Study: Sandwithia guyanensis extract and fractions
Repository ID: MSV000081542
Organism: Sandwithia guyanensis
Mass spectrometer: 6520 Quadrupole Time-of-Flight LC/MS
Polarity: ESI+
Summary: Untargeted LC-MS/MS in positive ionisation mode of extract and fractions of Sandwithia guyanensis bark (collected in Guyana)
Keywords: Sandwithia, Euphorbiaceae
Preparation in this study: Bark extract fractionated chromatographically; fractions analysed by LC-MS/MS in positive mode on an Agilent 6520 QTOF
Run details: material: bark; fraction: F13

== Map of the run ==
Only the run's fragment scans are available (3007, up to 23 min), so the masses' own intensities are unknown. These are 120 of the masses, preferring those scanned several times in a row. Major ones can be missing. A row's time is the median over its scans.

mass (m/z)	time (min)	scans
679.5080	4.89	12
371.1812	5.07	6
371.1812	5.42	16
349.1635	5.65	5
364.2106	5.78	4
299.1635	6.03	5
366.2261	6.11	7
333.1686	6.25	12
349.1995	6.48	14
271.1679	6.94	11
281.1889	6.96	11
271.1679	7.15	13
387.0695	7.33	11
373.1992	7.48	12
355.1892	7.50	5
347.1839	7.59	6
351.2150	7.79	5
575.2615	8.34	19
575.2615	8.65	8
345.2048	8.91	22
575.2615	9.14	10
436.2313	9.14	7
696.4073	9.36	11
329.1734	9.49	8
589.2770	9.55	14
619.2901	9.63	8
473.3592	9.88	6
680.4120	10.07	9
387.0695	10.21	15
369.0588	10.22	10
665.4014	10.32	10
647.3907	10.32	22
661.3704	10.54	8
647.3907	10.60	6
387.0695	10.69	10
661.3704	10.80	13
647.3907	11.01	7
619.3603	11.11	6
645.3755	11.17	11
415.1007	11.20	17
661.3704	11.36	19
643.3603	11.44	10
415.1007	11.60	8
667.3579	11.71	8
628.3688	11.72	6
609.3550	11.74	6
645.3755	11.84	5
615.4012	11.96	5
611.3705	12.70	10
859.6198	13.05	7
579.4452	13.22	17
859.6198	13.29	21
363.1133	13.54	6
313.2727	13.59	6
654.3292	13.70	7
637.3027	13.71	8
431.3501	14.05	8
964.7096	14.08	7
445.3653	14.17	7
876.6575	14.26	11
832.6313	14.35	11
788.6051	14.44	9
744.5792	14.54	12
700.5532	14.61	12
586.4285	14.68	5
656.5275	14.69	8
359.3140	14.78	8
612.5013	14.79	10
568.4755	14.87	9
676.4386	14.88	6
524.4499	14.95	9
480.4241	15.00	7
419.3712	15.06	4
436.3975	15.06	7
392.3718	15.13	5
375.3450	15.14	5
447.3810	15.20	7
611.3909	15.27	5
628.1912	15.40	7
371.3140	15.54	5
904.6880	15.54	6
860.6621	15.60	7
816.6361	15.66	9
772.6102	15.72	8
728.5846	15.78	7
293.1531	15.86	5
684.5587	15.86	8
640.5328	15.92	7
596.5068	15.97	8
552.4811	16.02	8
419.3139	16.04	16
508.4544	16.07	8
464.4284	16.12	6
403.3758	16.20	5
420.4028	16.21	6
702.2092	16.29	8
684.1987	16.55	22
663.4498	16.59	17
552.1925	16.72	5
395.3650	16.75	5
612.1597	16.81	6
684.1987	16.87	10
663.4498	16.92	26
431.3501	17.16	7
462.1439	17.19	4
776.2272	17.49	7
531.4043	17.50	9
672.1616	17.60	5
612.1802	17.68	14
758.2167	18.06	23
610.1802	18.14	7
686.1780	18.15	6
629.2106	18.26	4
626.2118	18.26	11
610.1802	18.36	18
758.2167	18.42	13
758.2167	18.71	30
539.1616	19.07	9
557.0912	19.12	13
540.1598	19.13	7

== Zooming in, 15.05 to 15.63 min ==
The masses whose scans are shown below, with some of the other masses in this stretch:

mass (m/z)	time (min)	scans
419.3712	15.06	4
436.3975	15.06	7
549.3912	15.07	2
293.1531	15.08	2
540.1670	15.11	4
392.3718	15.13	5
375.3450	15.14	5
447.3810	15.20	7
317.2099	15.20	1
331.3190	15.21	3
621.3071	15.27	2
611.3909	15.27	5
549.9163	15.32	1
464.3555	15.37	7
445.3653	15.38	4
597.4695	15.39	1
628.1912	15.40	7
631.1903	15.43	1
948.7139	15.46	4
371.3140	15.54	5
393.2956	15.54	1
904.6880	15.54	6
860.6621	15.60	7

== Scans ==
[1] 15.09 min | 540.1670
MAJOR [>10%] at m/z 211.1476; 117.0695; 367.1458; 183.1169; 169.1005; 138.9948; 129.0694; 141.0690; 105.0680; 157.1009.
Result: Fragments with one fitting formula: 169.1005 C13H13+, 157.1009 C12H13+, 129.0694 C10H9+, 117.0695 C9H9+. Formula: undetermined. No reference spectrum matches.

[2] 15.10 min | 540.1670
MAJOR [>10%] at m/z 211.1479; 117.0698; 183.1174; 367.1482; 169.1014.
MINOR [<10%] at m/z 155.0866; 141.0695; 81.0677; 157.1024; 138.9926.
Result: Fragments with one fitting formula: 169.1014 C13H13+, 141.0695 C11H9+, 117.0698 C9H9+. Formula: undetermined. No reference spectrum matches.

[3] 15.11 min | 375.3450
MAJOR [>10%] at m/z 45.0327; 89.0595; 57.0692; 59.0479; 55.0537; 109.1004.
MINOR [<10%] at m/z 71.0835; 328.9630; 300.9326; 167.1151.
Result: Ion formula probably C22H47O4+. This ion alone may not settle the call.
Assigned peaks:
  109.1004: C8H13+
  57.0692: C4H9+
  55.0537: C4H7+
  45.0327: C2H5O+

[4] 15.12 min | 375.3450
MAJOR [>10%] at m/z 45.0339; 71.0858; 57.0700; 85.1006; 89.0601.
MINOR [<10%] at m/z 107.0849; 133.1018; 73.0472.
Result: Ion C22H47O4+, likely [M+H]+ of C22H46O4; structure open.
Assigned peaks:
  133.1018: C10H13+
  107.0849: C8H11+
  85.1006: C6H13+
  71.0858: C5H11+
  57.0700: C4H9+
  45.0339: C2H5O+
Structure candidates for C22H46O4 [M+H]+, most likely first:
  2-[2-(2-hexadecoxyethoxy)ethoxy]ethanol, CCCCCCCCCCCCCCCCOCCOCCOCCO: 44%
  none of these: 56%

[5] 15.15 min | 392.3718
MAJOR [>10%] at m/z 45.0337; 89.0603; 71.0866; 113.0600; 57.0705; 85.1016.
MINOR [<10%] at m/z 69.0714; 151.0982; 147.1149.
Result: Comes out with scan 4, and the two masses fit one molecule, C22H46O4, as [M+H]+ there and [M+NH4]+ here. So this ion is probably C22H50NO4+.
Assigned peaks:
  113.0600: C6H9O2+
  85.1016: C6H13+
  57.0705: C4H9+
  45.0337: C2H5O+
Structure candidates for C22H46O4 [M+NH4]+, most likely first:
  2-[2-(2-hexadecoxyethoxy)ethoxy]ethanol, CCCCCCCCCCCCCCCCOCCOCCOCCO: 49%
  1-[2-[2-(2-hexoxyethoxy)ethoxy]ethoxy]decane, CCCCCCCCCCOCCOCCOCCOCCCCCC: 3%
  1-[2-[2-(2-butoxyethoxy)ethoxy]ethoxy]dodecane, CCCCCCCCCCCCOCCOCCOCCOCCCC: 3%
  none of these: 45%

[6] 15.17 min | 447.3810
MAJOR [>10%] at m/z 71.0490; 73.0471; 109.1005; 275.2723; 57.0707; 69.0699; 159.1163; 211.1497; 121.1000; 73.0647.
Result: Composition C29H51O3+; not identified further.
Assigned peaks:
  275.2723: C20H35+
  159.1163: C12H15+
  109.1005: C8H13+
  73.0647: C4H9O+
  71.0490: C4H7O+
  69.0699: C5H9+
  57.0707: C4H9+

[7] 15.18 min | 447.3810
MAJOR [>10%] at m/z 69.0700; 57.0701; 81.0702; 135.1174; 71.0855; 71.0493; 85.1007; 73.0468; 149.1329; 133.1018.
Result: Composition C29H51O3+; not identified further.
Assigned peaks:
  149.1329: C11H17+
  135.1174: C10H15+
  133.1018: C10H13+
  85.1007: C6H13+
  81.0702: C6H9+
  71.0855: C5H11+
  71.0493: C4H7O+
  69.0700: C5H9+
  57.0701: C4H9+

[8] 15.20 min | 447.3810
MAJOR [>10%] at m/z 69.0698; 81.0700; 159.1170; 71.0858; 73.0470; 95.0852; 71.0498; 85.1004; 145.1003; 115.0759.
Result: Composition C29H51O3+; not identified further.
Assigned peaks:
  159.1170: C12H15+
  145.1003: C11H13+
  115.0759: C6H11O2+
  95.0852: C7H11+
  85.1004: C6H13+
  81.0700: C6H9+
  71.0858: C5H11+
  71.0498: C4H7O+
  69.0698: C5H9+

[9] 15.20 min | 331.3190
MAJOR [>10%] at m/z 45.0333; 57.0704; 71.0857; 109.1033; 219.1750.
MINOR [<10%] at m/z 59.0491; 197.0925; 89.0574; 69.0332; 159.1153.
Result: Ion formula probably C20H43O3+.
Assigned peaks:
  71.0857: C5H11+
  69.0332: C4H5O+
  59.0491: C3H7O+
  57.0704: C4H9+
  45.0333: C2H5O+

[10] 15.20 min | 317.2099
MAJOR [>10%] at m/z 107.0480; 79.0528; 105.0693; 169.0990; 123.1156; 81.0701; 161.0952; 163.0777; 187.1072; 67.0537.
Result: Ion C20H29O3+, likely [M+H]+ of C20H28O3; structure open.

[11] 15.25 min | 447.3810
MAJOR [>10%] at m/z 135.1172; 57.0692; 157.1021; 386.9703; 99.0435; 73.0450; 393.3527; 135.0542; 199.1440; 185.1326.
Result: Composition C29H51O3+; not identified further.
Assigned peaks:
  393.3527: C29H45+ loss of 3 H2O
  185.1326: C14H17+
  157.1021: C12H13+
  135.1172: C10H15+
  99.0435: C5H7O2+
  57.0692: C4H9+
Structure candidates for C29H50O3 [M+H]+, most likely first:
  CC(C)CCCC(C)C1CCC2C3CCC4CC(OCC(=O)O)CCC4(C)C3CCC12C: 18%
  CC(=O)OC1CC2CCC3C(CCC4(C)C(C(C)CCCC(C)C)CCC34)C2(C)CC1O: 6%
  CC(=O)OC1CCC2C3CCC4(C)C(C(C)CCCC(C)C)CCC4C3CC(C)(O)C2C1: 5%
  CC(=O)OC1CCC2CCC3C4CCC(C(C)CCCC(C)C)C4(C)CCC3C2(C)C1O: 4%
  none of these: 67%

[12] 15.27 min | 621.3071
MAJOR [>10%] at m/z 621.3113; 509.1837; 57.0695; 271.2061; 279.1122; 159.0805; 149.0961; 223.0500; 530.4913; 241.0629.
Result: Ion C33H51O7P2+, likely [M+H]+ of C33H50O7P2; structure open.
Assigned peaks:
  621.3113: C33H51O7P2+ (precursor)
  509.1837: C25H35O7P2+
  279.1122: C8H25O6P2+
  271.2061: C19H27O+
  241.0629: C11H14O4P+
  223.0500: C4H17O6P2+
  159.0805: C11H11O+
  149.0961: C10H13O+
  57.0695: C4H9+
Structure candidates for C33H50O7P2 [M+H]+, most likely first:
  CC(C)(C)c1ccc(OP2OCC3(CO2)COP(=O)(Oc2ccc(C(C)(C)C)cc2C(C)(C)C)OC3)c(C(C)(C)C)c1: 8%
  CC(C)(C)c1ccc(OP2OCC3(CO2)COP(Oc2cc(O)c(C(C)(C)C)cc2C(C)(C)C)OC3)c(C(C)(C)C)c1 (in silico): 5%
  CC(C)(C)c1ccc(OP2OCC3(CO2)COP(Oc2ccc(C(C)(C)C)cc2C(C)(C)CO)OC3)c(C(C)(C)C)c1 (in silico): 4%
  CC(C)(C)c1ccc(OP2OCC3(CO2)COP(Oc2c(O)cc(C(C)(C)C)cc2C(C)(C)C)OC3)c(C(C)(C)C)c1 (in silico): 3%
  none of these: 80%

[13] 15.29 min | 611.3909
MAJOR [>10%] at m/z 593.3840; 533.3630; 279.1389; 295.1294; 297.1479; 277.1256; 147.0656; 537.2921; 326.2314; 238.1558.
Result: Precursor loses H2O to 593.3840. Formula: undetermined. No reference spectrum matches.

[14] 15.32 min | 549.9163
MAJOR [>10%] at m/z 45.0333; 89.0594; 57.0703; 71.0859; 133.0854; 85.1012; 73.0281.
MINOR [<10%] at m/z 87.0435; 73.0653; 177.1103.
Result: Fragments with one fitting formula: 89.0594 C4H9O2+, 87.0435 C4H7O2+, 85.1012 C6H13+, 73.0653 C4H9O+, 73.0281 C3H5O2+, 71.0859 C5H11+, 57.0703 C4H9+, 45.0333 C2H5O+. Formula: undetermined. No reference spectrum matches.

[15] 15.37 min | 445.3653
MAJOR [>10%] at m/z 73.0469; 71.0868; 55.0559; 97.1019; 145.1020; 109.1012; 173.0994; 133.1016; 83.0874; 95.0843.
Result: Ion formula probably C29H49O3+.

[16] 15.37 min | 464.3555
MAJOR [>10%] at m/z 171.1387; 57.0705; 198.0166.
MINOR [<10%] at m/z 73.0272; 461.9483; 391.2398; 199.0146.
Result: Likely Tetraethylene glycol di(2-ethylhexanoate), CCCCC(CC)C(=O)OCCOCCOCCOCCOC(=O)C(CC)CCCC (C24H46O7, [M+NH4]+). Likely class: Fatty Acyls. This scan alone may not settle the call.
Assigned peaks:
  171.1387: C10H19O2+ (*CCOC(=O)C(CC)CCCC)
  57.0705: C4H9+ (*CCCC)
Structure candidates for C24H46O7 [M+NH4]+, most likely first:
  Tetraethylene glycol di(2-ethylhexanoate), CCCCC(CC)C(=O)OCCOCCOCCOCCOC(=O)C(CC)CCCC: 85%
  none of these: 15%

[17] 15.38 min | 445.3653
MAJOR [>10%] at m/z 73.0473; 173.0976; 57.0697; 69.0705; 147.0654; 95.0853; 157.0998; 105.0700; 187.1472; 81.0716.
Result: Composition C29H49O3+; not identified further. This scan alone may not settle the call.

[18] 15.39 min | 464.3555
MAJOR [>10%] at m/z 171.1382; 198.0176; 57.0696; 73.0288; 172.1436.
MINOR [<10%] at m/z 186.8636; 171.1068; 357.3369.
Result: Likely Tetraethylene glycol di(2-ethylhexanoate), CCCCC(CC)C(=O)OCCOCCOCCOCCOC(=O)C(CC)CCCC (C24H46O7, [M+NH4]+). Likely class: Fatty Acyls. This scan alone may not settle the call.
Assigned peaks:
  171.1382: C10H19O2+ (*CCOC(=O)C(CC)CCCC)
  73.0288: C3H5O2+
  57.0696: C4H9+ (*CCCC)
Structure candidates for C24H46O7 [M+NH4]+, most likely first:
  Tetraethylene glycol di(2-ethylhexanoate), CCCCC(CC)C(=O)OCCOCCOCCOCCOC(=O)C(CC)CCCC: 85%
  none of these: 15%

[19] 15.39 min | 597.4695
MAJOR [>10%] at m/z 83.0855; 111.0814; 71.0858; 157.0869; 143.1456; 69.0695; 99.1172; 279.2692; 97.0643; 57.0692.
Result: Ion formula probably C35H65O7+. Likely class: Fatty Acyls.
Assigned peaks:
  279.2692: C19H35O+
  157.0869: C8H13O3+
  111.0814: C7H11O+
  99.1172: C7H15+
  97.0643: C6H9O+
  83.0855: C6H11+
  71.0858: C5H11+
  69.0695: C5H9+
  57.0692: C4H9+
Structure candidates for C35H64O7 [M+H]+, most likely first:
  Annonacin, CCCCCCCCCCCCC(O)C1CCC(C(O)CCCCC(O)CCCCCC(O)CC2=CC(C)OC2=O)O1: 31%
  CCCCCCCCCCCCC(O)C(O)CCC(O)C1CCC(CCCCCCCC(O)CC2=CC(C)OC2=O)O1: 5%
  none of these: 64%

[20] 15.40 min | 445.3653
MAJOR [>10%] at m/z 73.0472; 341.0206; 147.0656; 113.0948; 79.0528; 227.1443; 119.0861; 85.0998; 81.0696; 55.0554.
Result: Composition C29H49O3+; not identified further. This scan alone may not settle the call.

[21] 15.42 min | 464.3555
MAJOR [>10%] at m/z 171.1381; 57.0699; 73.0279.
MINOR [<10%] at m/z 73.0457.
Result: Best structure, with high confidence: Tetraethylene glycol di(2-ethylhexanoate), CCCCC(CC)C(=O)OCCOCCOCCOCCOC(=O)C(CC)CCCC (C24H46O7, [M+NH4]+).
Assigned peaks:
  171.1381: C10H19O2+ (*CCOC(=O)C(CC)CCCC)
  73.0279: C3H5O2+
  57.0699: C4H9+ (*CCCC)
Structure candidates for C24H46O7 [M+NH4]+, most likely first:
  Tetraethylene glycol di(2-ethylhexanoate), CCCCC(CC)C(=O)OCCOCCOCCOCCOC(=O)C(CC)CCCC: 91%
  none of these: 9%

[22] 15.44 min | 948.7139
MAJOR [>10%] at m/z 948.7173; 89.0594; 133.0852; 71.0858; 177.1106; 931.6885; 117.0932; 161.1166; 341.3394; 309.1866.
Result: Ion C48H102NO16+, likely [M+NH4]+ of C48H98O16; structure open.
Assigned peaks:
  948.7173: C48H102NO16+ (precursor)
  161.1166: C8H17O3+
  133.0852: C6H13O3+
  89.0594: C4H9O2+
  71.0858: C5H11+
Structure candidates for C48H98O16 [M+NH4]+, most likely first:
  CCCCCCCCCCCCCCCCCCOCCOCCOCCOCCOCCOCCOCCOCCOCCOCCOCCOCCOCCOCCOCCO: 48%
  none of these: 52%

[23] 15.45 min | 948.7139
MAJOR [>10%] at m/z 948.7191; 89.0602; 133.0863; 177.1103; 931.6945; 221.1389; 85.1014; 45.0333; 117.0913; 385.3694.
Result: Ion C48H102NO16+, likely [M+NH4]+ of C48H98O16; structure open.
Assigned peaks:
  948.7191: C48H102NO16+ (precursor)
  931.6945: C48H99O16+ loss of NH3
  385.3694: C24H49O3+
  221.1389: C10H21O5+
  133.0863: C6H13O3+
  117.0913: C6H13O2+
  89.0602: C4H9O2+
  85.1014: C6H13+
  45.0333: C2H5O+
Structure candidates for C48H98O16 [M+NH4]+, most likely first:
  CCCCCCCCCCCCCCCCCCOCCOCCOCCOCCOCCOCCOCCOCCOCCOCCOCCOCCOCCOCCOCCO: 29%
  none of these: 71%

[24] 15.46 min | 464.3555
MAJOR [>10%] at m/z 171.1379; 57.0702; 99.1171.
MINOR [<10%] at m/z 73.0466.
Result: Likely Tetraethylene glycol di(2-ethylhexanoate), CCCCC(CC)C(=O)OCCOCCOCCOCCOC(=O)C(CC)CCCC or a close isomer (C24H46O7, [M+NH4]+).
Assigned peaks:
  171.1379: C10H19O2+
  99.1171: C7H15+
  57.0702: C4H9+
Structure candidates for C24H46O7 [M+NH4]+, most likely first:
  Tetraethylene glycol di(2-ethylhexanoate), CCCCC(CC)C(=O)OCCOCCOCCOCCOC(=O)C(CC)CCCC: 37%
  none of these: 63%

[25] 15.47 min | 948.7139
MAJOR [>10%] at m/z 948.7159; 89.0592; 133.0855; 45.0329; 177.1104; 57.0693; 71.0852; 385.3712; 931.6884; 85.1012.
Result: Ion formula probably C48H102NO16+. This scan alone may not settle the call.
Assigned peaks:
  948.7159: C48H102NO16+ (precursor)
  385.3712: C27H47N+•
  133.0855: C6H13O3+
  89.0592: C4H9O2+
  85.1012: C6H13+
  71.0852: C5H11+
  57.0693: C4H9+
  45.0329: C2H5O+

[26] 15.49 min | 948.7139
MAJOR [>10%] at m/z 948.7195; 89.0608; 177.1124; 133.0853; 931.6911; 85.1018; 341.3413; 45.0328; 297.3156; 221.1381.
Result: Ion C48H102NO16+, likely [M+NH4]+ of C48H98O16; structure open.
Assigned peaks:
  948.7195: C48H102NO16+ (precursor)
  931.6911: C48H99O16+ loss of NH3
  341.3413: C22H45O2+
  297.3156: C20H41O+
  221.1381: C10H21O5+
  177.1124: C8H17O4+
  133.0853: C6H13O3+
  85.1018: C6H13+
  45.0328: C2H5O+
Structure candidates for C48H98O16 [M+NH4]+, most likely first:
  CCCCCCCCCCCCCCCCCCOCCOCCOCCOCCOCCOCCOCCOCCOCCOCCOCCOCCOCCOCCOCCO: 29%
  none of these: 71%

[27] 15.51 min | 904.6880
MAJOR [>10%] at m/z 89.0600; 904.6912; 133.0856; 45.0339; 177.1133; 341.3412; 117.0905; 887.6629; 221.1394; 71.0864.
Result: Ion formula probably C46H98NO15+.
Assigned peaks:
  904.6912: C46H98NO15+ (precursor)
  887.6629: C46H95O15+ loss of NH3
  341.3412: C22H45O2+
  221.1394: C10H21O5+
  133.0856: C6H13O3+
  117.0905: C6H13O2+
  89.0600: C4H9O2+
  71.0864: C5H11+
  45.0339: C2H5O+
Structure candidates for C46H94O15 [M+NH4]+, most likely first:
  CCCCCCCCCCCCCCCCCCOCCOCCOCCOCCOCCOCCOCCOCCOCCOCCOCCOCCOCCOCCO: 38%
  none of these: 62%

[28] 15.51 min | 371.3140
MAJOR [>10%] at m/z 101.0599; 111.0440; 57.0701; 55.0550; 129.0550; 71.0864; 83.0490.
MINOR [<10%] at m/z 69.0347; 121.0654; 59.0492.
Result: Ion C22H43O4+, likely [M+H]+ of C22H42O4; structure open.
Assigned peaks:
  129.0550: C6H9O3+
  121.0654: C8H9O+
  111.0440: C6H7O2+
  101.0599: C5H9O2+
  83.0490: C5H7O+
  71.0864: C5H11+
  59.0492: C3H7O+
  57.0701: C4H9+
  55.0550: C4H7+

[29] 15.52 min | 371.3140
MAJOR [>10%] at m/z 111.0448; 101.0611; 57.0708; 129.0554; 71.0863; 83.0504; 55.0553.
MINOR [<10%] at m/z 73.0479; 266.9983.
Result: Level 2: Di(2-ethylhexyl) adipate | C22H42O4 | [M+H]+ | C(C)C(CCCC)COC(=O)CCCCC(=O)OCC(CC)CCCC.
Assigned peaks:
  129.0554: C6H9O3+
  111.0448: C6H7O2+
  71.0863: C5H11+
  57.0708: C4H9+ (*CCCC)

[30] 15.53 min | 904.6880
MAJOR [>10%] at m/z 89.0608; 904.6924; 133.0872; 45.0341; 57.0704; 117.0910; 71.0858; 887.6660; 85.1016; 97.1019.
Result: Ion C46H98NO15+, likely [M+NH4]+ of C46H94O15; structure open.
Assigned peaks:
  904.6924: C46H98NO15+ (precursor)
  887.6660: C46H95O15+ loss of NH3
  117.0910: C6H13O2+
  97.1019: C7H13+
  85.1016: C6H13+
  71.0858: C5H11+
  57.0704: C4H9+
  45.0341: C2H5O+
Structure candidates for C46H94O15 [M+NH4]+, most likely first:
  CCCCCCCCCCCCCCCCCCOCCOCCOCCOCCOCCOCCOCCOCCOCCOCCOCCOCCOCCOCCO: 38%
  none of these: 62%

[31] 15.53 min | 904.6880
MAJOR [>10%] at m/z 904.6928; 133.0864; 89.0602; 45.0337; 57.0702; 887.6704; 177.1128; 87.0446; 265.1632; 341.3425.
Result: Ion C46H98NO15+, likely [M+NH4]+ of C46H94O15; structure open.
Assigned peaks:
  904.6928: C46H98NO15+ (precursor)
  887.6704: C46H95O15+ loss of NH3
  341.3425: C22H45O2+
  177.1128: C8H17O4+
  133.0864: C6H13O3+
  89.0602: C4H9O2+
  87.0446: C4H7O2+
  57.0702: C4H9+
  45.0337: C2H5O+
Structure candidates for C46H94O15 [M+NH4]+, most likely first:
  CCCCCCCCCCCCCCCCCCOCCOCCOCCOCCOCCOCCOCCOCCOCCOCCOCCOCCOCCOCCO: 38%
  none of these: 62%

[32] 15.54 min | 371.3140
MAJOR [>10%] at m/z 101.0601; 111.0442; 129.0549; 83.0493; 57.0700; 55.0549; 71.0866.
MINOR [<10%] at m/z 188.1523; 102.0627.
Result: Ion C22H43O4+, likely [M+H]+ of C22H42O4; structure open.
Assigned peaks:
  129.0549: C6H9O3+
  111.0442: C6H7O2+
  101.0601: C5H9O2+
  83.0493: C5H7O+
  57.0700: C4H9+
  55.0549: C4H7+

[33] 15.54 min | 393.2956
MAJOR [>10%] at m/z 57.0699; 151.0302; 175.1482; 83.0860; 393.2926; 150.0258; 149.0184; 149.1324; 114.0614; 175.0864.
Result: Elutes with scan 29, and the two masses fit one molecule, C22H42O4, as [M+H]+ there and [M+Na]+ here. From this scan alone: Fragments with one fitting formula: 149.1324 C11H17+, 83.0860 C6H11+, 57.0699 C4H9+. Formula: undetermined. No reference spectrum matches.

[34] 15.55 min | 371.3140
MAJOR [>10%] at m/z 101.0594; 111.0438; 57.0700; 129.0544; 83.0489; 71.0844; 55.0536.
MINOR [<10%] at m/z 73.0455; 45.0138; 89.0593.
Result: Ion C22H43O4+, likely [M+H]+ of C22H42O4; structure open. Likely class: Fatty Acyls.
Assigned peaks:
  129.0544: C6H9O3+
  111.0438: C6H7O2+
  101.0594: C5H9O2+
  83.0489: C5H7O+
  57.0700: C4H9+
  55.0536: C4H7+

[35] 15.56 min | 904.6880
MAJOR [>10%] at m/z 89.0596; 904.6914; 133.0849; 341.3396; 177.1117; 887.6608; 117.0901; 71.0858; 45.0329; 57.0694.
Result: Ion formula probably C46H98NO15+.
Assigned peaks:
  904.6914: C46H98NO15+ (precursor)
  177.1117: C8H17O4+
  117.0901: C6H13O2+
  89.0596: C4H9O2+
  71.0858: C5H11+
  57.0694: C4H9+
  45.0329: C2H5O+
Structure candidates for C46H94O15 [M+NH4]+, most likely first:
  CCCCCCCCCCCCCCCCCCOCCOCCOCCOCCOCCOCCOCCOCCOCCOCCOCCOCCOCCOCCO: 20%
  none of these: 80%

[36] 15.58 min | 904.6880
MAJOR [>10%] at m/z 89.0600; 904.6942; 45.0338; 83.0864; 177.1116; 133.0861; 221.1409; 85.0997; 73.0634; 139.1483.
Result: Ion formula probably C46H98NO15+.
Assigned peaks:
  904.6942: C46H98NO15+ (precursor)
  221.1409: C13H19NO2+•
  177.1116: C8H17O4+
  139.1483: C10H19+
  133.0861: C6H13O3+
  89.0600: C4H9O2+
  83.0864: C6H11+
  45.0338: C2H5O+

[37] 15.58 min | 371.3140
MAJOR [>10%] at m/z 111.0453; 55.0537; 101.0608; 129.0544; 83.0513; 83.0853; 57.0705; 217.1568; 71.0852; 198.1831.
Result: Composition C22H43O4+; not identified further.

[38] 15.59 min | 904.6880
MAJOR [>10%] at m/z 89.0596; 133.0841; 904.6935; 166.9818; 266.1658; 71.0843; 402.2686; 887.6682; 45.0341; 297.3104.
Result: Ion formula probably C46H98NO15+. This scan alone may not settle the call.
Assigned peaks:
  904.6935: C46H98NO15+ (precursor)
  887.6682: C46H95O15+ loss of NH3
  266.1658: C19H22O+•
  89.0596: C4H9O2+
  45.0341: C2H5O+
Structure candidates for C46H94O15 [M+NH4]+, most likely first:
  CCCCCCCCCCCCCCCCCCOCCOCCOCCOCCOCCOCCOCCOCCOCCOCCOCCOCCOCCOCCO: 24%
  none of these: 76%

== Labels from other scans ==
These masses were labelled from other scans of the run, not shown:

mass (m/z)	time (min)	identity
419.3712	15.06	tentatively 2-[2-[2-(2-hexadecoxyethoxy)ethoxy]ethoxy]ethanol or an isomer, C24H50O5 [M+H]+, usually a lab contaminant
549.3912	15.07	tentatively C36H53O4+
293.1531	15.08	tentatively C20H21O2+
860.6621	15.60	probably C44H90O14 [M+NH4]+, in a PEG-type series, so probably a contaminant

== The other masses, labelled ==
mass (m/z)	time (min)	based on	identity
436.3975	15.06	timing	probably [M+NH4]+ of the molecule that gives 419.3712 (C24H50O5), usually a lab contaminant
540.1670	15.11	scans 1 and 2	not assigned
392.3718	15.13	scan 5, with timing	probably [M+NH4]+ of the molecule that gives 375.3450 (C22H46O4)
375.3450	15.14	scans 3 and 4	probably C22H46O4 [M+H]+
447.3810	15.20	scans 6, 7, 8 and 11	C29H51O3+
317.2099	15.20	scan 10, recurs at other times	probably C20H28O3 [M+H]+ (perhaps background, or a peak's tail)
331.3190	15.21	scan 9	tentatively C20H43O3+
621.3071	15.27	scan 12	probably C33H50O7P2 [M+H]+
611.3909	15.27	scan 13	not assigned
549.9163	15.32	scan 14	not assigned
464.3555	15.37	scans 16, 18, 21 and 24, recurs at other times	likely Tetraethylene glycol di(2-ethylhexanoate), C24H46O7 [M+NH4]+, usually a lab contaminant (perhaps background, or a peak's tail)
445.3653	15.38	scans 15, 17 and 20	tentatively C29H49O3+
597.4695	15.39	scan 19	tentatively C35H65O7+
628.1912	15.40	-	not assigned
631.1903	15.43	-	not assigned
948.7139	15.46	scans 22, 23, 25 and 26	probably C48H98O16 [M+NH4]+, in a PEG-type series, so probably a contaminant
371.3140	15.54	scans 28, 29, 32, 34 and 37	putatively Di(2-ethylhexyl) adipate, C22H42O4 [M+H]+, usually a lab contaminant
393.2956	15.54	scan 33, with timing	probably [M+Na]+ of the molecule that gives 371.3140 (putatively Di(2-ethylhexyl) adipate), usually a lab contaminant
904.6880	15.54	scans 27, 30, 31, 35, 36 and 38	probably C46H94O15 [M+NH4]+, in a PEG-type series, so probably a contaminant

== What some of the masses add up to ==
- At 15.06 min, 2 masses probably come from one molecule, tentatively 2-[2-[2-(2-hexadecoxyethoxy)ethoxy]ethoxy]ethanol or an isomer (C24H50O5), usually a lab contaminant: 419.3712 [M+H]+ and 436.3975 [M+NH4]+.
- At 15.14 min, 2 masses probably come from one molecule, C22H46O4: 375.3450 [M+H]+ and 392.3718 [M+NH4]+.
- At 15.54 min, 2 masses probably come from one molecule, putatively Di(2-ethylhexyl) adipate (C22H42O4), usually a lab contaminant: 371.3140 [M+H]+ and 393.2956 [M+Na]+.